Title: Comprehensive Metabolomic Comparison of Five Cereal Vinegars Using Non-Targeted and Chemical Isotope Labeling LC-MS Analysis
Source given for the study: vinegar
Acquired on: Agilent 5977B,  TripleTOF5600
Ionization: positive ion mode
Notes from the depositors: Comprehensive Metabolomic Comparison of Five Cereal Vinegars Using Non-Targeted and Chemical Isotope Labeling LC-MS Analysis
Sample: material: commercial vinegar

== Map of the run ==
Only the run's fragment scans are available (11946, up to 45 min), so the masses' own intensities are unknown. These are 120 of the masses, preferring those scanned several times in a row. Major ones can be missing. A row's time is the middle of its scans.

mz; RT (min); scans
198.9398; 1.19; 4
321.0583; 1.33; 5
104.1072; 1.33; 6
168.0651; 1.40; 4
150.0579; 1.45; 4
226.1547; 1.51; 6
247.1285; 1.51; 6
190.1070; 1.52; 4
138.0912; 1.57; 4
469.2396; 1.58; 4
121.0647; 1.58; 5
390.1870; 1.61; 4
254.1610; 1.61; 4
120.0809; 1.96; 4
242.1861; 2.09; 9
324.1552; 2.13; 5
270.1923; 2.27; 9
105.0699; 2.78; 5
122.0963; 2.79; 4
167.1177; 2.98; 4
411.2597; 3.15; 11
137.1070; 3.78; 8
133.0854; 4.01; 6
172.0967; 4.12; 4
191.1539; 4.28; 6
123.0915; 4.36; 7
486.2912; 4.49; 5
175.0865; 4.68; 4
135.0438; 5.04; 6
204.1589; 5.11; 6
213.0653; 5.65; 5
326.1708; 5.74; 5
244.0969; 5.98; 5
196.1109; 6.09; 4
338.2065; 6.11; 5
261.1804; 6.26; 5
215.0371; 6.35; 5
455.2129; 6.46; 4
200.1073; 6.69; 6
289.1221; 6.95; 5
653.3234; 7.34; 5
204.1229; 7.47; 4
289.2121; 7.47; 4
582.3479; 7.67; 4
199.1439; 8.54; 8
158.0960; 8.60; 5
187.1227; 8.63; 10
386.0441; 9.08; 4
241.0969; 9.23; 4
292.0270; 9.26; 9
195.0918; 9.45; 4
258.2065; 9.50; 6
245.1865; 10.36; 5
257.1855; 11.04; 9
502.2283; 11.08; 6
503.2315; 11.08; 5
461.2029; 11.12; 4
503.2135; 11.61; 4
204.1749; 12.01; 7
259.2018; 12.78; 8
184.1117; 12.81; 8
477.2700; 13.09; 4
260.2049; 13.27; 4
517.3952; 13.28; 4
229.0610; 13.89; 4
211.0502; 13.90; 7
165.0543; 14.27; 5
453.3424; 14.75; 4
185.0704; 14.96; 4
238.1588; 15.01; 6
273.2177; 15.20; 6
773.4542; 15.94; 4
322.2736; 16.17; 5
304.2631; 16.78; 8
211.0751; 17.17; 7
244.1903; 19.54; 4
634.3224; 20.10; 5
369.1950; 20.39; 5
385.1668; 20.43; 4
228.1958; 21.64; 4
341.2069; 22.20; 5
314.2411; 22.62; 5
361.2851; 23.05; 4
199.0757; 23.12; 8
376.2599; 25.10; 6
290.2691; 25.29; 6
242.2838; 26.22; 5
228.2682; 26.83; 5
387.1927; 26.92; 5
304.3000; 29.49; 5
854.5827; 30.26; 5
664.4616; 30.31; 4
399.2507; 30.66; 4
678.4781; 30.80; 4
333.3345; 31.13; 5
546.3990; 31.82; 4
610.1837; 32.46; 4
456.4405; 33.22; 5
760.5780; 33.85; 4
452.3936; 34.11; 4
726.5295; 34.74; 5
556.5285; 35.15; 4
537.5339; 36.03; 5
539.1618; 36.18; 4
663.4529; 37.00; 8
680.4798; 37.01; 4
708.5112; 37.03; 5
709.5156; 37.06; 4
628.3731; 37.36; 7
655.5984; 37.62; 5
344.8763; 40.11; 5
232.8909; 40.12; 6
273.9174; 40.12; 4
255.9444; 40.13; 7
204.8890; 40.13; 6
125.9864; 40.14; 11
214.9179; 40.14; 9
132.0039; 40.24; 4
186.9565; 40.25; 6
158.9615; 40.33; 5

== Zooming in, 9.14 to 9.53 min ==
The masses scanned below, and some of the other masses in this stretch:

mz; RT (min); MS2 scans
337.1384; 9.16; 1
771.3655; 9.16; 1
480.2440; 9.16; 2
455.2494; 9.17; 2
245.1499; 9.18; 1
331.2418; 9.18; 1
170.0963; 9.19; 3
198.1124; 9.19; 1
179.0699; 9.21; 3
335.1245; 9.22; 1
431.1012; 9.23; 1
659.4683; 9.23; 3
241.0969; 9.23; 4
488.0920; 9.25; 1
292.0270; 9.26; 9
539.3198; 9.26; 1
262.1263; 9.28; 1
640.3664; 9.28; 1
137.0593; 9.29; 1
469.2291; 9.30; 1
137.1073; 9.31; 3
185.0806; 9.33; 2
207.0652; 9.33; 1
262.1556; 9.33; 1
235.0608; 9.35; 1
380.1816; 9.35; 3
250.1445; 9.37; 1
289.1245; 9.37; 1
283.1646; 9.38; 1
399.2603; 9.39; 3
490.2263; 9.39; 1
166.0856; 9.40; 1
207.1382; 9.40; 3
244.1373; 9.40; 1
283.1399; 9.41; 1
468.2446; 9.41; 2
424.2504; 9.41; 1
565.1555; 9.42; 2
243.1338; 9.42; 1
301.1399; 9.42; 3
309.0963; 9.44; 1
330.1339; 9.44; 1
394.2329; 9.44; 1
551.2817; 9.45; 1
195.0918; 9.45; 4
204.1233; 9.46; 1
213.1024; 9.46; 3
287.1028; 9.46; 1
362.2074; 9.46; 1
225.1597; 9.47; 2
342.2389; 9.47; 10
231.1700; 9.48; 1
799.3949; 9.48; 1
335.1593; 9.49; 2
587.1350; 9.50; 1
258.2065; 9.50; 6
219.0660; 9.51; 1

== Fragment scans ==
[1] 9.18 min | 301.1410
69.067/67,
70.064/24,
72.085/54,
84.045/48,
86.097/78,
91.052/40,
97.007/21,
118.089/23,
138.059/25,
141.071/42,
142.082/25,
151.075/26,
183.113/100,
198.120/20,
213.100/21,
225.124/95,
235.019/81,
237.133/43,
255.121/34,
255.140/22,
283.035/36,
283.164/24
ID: Low-mass fragments fit 86.097 C5H12N+, 84.045 C4H6NO+, 70.064 C4H8N+. Possible markers: 86.097 (leucine or isoleucine immonium), 84.045 (glutamate or glutamine fragment), 70.064 (proline immonium). Formula: undetermined. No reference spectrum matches.

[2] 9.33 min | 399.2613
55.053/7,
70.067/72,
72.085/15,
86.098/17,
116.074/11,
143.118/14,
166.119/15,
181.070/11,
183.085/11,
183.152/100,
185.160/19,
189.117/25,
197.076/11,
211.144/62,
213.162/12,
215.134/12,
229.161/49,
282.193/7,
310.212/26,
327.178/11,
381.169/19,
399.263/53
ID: The ion is C19H35N4O5+. A better scan would help confirm this.

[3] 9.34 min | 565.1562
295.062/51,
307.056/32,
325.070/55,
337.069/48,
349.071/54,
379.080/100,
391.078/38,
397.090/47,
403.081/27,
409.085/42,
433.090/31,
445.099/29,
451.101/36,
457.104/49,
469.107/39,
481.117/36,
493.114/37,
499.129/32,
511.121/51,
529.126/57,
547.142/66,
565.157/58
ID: The ion is C26H29O14+.

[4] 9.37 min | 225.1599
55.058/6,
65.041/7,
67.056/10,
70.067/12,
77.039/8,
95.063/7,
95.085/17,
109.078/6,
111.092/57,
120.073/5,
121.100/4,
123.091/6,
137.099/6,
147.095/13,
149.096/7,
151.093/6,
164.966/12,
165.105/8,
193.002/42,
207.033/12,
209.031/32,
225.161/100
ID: Tentative composition C12H21N2O2+. A better scan would help confirm this.

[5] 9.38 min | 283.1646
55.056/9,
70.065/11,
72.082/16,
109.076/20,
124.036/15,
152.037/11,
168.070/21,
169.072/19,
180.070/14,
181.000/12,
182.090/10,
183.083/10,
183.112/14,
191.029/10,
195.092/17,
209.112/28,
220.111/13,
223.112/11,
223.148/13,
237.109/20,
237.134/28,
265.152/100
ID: Low-mass fragments fit 109.076 C6H9N2+, 70.065 C4H8N+. Formula: undetermined. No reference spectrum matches.

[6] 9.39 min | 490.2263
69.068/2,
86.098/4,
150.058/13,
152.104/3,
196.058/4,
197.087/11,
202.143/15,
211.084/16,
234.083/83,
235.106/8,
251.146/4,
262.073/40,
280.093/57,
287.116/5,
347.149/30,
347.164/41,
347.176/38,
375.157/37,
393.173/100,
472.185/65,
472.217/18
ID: Ion C21H33N5NaO7+, likely [M+Na]+ of C21H33N5O7; structure open. A better scan would help confirm this.
Assigned peaks:
472.217 = C21H31N5NaO6+ loss of H2O
393.173 = C16H26N4NaO6+ loss of C5H7NO
375.157 = C19H23N2O6+
197.087 = C4H13N4O5+
Possible structures for C21H33N5O7 [M+Na]+ (probability):
CCC(C)C(NC(=O)C(CCC(N)=O)NC(=O)C1CCC(=O)N1)C(=O)N1CCCC1C(=O)O (in silico): 8%
CC(C)CC(NC(=O)C(CCC(N)=O)NC(=O)C1CCC(=O)N1)C(=O)N1CCCC1C(=O)O (in silico): 5%
something else: 87%

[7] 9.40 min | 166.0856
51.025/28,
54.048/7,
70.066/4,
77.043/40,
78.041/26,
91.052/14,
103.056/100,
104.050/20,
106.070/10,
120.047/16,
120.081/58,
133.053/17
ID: Tentative composition C9H12NO2+. The call may need more than this one scan. Some main peaks are unassigned, so the spectrum may be mixed.

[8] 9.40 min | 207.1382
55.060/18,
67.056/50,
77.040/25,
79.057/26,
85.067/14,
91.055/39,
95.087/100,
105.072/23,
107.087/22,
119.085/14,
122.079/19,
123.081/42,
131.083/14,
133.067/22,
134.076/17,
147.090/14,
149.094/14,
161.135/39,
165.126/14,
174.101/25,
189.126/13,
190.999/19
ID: The ion is C13H19O2+.

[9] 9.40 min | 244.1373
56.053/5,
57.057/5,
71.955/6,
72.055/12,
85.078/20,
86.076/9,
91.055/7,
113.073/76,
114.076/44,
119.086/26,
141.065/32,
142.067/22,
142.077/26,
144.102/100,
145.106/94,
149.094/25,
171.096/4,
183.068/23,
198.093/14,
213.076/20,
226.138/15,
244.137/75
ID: Formula: undetermined. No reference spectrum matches.

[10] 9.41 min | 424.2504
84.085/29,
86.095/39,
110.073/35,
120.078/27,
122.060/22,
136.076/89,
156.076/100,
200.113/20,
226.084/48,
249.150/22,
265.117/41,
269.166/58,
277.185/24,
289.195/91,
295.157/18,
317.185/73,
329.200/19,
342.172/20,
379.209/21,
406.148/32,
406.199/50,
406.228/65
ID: Formula: undetermined. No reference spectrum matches.

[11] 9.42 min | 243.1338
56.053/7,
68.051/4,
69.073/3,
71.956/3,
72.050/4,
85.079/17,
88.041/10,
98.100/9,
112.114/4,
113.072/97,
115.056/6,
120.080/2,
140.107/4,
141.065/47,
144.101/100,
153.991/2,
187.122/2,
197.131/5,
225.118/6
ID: Tentative composition C11H19N2O4+. The call may need more than this one scan.
Assigned peaks:
144.101 = C7H14NO2+ loss of C4H5NO2
141.065 = C6H9N2O2+
113.072 = C5H9N2O+

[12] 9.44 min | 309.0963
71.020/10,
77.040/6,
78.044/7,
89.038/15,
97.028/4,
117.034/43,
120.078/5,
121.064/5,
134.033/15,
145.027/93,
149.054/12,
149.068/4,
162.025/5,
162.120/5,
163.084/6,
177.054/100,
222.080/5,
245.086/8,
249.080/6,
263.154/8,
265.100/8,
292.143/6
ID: The ion is C15H17O7+. A better scan would help confirm this.

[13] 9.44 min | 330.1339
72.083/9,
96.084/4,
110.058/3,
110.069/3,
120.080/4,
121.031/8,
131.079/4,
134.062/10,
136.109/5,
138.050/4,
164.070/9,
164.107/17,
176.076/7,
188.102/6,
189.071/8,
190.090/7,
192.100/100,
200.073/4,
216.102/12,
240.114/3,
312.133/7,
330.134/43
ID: Ion C18H20NO5+, likely [M+H]+ of C18H19NO5; structure open.

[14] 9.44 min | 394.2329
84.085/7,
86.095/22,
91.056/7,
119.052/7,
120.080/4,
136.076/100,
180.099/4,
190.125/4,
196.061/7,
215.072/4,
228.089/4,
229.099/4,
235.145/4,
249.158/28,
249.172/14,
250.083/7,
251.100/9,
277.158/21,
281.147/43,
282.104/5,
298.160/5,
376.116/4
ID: Tentative composition C20H32N3O5+. The call may need more than this one scan.
Assigned peaks:
277.158 = C18H19N3+•
250.083 = C11H12N3O4+
249.172 = C15H23NO2+•
235.145 = C13H19N2O2+
196.061 = C9H10NO4+
136.076 = C8H10NO+
120.080 = C8H10N+
Possible structures for C20H31N3O5 [M+H]+ (probability):
Leu-Val-Tyr, CC(C)CC(N)C(=O)NC(C(=O)NC(Cc1ccc(O)cc1)C(=O)O)C(C)C: 26%
Ile-Val-Tyr, CCC(C)C(N)C(=O)NC(C(=O)NC(Cc1ccc(O)cc1)C(=O)O)C(C)C: 8%
something else: 66%

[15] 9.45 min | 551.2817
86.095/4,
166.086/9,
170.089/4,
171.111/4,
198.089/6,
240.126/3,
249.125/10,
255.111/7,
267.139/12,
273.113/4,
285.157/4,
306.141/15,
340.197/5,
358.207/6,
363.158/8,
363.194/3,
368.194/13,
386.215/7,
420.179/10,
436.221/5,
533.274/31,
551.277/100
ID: Losses from the precursor: H2O to 533.274. Low-mass fragments fit 86.095 C5H12N+. Formula: undetermined. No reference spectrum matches.

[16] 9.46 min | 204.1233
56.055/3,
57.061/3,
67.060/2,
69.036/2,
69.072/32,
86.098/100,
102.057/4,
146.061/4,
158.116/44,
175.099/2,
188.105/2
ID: Tentative composition C9H18NO4+. This ion alone may not settle the call. Some main peaks are unassigned, so the spectrum may be mixed.

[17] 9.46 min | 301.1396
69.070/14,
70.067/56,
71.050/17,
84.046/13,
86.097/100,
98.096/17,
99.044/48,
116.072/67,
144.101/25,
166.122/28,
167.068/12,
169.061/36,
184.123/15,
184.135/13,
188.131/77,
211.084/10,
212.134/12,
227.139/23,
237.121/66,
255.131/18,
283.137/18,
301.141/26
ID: Losses from the precursor: C2H2O3 to 227.139. Formula candidates: C13H21N2O6+, score 0.67. Top candidate: [M+H]+ of C13H20N2O6. Under C13H21N2O6+: peaks explained: 227.139 C11H19N2O3+, 169.061 C7H9N2O3+, 166.122 C10H16NO+, 144.101 C7H14NO2+, 116.072 C5H10NO2+, 99.044 C5H7O2+, 98.096 C6H12N+, 86.097 C5H12N+, 71.050 C4H7O+, 69.070 C5H9+. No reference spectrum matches.

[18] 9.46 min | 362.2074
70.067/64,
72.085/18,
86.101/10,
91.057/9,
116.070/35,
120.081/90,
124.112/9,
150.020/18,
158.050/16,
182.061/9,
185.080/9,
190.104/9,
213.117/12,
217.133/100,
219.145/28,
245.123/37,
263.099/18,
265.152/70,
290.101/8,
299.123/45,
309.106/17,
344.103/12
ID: Low-mass fragments fit 124.112 C8H14N+, 120.081 C8H10N+, 116.070 C5H10NO2+. Possible markers: 120.081 (phenylalanine immonium). Formula: undetermined. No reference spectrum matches.

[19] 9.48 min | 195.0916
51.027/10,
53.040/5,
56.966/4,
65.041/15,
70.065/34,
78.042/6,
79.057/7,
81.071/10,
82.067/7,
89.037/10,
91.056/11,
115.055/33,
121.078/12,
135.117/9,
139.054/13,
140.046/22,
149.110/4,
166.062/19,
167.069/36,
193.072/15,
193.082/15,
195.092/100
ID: Tentative composition C13H11N2+.

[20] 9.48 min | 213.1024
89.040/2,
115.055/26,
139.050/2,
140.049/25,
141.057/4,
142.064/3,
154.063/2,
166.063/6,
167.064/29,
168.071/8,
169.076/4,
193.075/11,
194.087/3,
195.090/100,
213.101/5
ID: The ion is C13H13N2O+. This ion alone may not settle the call.

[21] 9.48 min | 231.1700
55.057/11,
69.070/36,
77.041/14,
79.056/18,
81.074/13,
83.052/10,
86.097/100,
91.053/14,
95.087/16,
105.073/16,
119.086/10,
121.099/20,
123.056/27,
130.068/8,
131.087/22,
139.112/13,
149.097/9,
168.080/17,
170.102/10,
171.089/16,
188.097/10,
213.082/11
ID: Tentative composition C11H23N2O3+. Likely class: Carboxylic acids and derivatives.
Assigned peaks:
149.097 = C10H13O+
139.112 = C9H15O+ loss of C2H8N2O2
123.056 = C6H7N2O+
119.086 = C9H11+
95.087 = C7H11+
86.097 = C5H12N+
69.070 = C5H9+

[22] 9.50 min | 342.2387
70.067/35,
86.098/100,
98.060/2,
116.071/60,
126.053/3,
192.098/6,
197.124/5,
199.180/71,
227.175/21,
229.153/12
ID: The ion is C17H32N3O4+. Likely class: Carboxylic acids and derivatives.
Assigned peaks:
227.175 = C12H23N2O2+
199.180 = C11H23N2O+
192.098 = C6H14N3O4+
116.071 = C5H10NO2+

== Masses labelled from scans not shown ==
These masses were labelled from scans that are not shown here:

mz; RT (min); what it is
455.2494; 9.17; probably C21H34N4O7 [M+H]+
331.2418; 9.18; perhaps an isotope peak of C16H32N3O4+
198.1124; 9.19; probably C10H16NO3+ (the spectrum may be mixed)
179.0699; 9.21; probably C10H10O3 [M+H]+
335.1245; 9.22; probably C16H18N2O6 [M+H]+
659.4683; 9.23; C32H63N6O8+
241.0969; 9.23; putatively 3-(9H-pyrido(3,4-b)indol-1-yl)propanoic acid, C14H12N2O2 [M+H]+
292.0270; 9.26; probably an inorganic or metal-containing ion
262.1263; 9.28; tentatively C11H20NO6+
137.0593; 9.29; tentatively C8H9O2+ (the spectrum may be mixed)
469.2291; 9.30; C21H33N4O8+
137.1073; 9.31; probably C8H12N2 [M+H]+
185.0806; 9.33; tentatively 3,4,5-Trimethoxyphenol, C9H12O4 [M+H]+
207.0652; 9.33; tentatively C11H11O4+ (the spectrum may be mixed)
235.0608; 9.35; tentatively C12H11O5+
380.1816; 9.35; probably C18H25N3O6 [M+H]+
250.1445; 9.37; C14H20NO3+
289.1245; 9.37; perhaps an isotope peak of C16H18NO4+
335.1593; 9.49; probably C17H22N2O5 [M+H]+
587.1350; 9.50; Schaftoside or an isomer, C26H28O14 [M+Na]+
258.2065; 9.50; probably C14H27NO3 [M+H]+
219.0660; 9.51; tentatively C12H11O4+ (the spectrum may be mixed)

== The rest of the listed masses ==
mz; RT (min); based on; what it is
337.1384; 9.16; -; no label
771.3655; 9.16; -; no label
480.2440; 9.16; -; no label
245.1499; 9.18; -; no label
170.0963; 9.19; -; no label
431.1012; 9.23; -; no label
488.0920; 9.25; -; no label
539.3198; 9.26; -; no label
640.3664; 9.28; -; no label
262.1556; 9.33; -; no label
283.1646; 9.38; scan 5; no label
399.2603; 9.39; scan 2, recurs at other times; probably C19H35N4O5+ (perhaps background, or a peak's tail)
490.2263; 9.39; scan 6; probably C21H33N5O7 [M+Na]+
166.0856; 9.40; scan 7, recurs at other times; tentatively C9H12NO2+ (the spectrum may be mixed) (perhaps background, or a peak's tail)
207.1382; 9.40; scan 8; probably C13H19O2+
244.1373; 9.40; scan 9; no label
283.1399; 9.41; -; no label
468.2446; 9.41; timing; probably [M+H]+ of the molecule that gives 490.2263 (C21H33N5O7)
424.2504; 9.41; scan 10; no label
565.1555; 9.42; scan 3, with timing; probably [M+H]+ of the molecule that gives 587.1350 (Schaftoside or an isomer)
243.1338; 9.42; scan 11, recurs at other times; tentatively C11H19N2O4+ (perhaps background, or a peak's tail)
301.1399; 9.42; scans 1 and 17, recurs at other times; no label (perhaps background, or a peak's tail)
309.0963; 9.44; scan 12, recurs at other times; probably C15H17O7+ (perhaps background, or a peak's tail)
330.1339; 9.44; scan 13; probably C18H19NO5 [M+H]+
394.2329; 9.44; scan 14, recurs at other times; tentatively C20H32N3O5+ (perhaps background, or a peak's tail)
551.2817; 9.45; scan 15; no label
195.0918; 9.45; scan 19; tentatively C13H11N2+
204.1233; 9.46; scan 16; tentatively C9H18NO4+ (the spectrum may be mixed)
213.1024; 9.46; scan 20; probably C13H13N2O+
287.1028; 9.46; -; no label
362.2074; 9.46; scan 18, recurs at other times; no label (perhaps background, or a peak's tail)
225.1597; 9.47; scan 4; tentatively C12H21N2O2+
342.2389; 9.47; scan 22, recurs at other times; C17H32N3O4+ (perhaps background, or a peak's tail)
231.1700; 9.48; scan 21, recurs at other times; tentatively C11H23N2O3+ (perhaps background, or a peak's tail)
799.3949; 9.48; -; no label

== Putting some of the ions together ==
- At 9.39 min, 2 masses probably come from one molecule, C21H33N5O7: 490.2263 [M+Na]+ and 468.2446 [M+H]+.
- At 9.50 min, 2 masses probably come from one molecule, Schaftoside or an isomer (C26H28O14): 587.1350 [M+Na]+ and 565.1555 [M+H]+.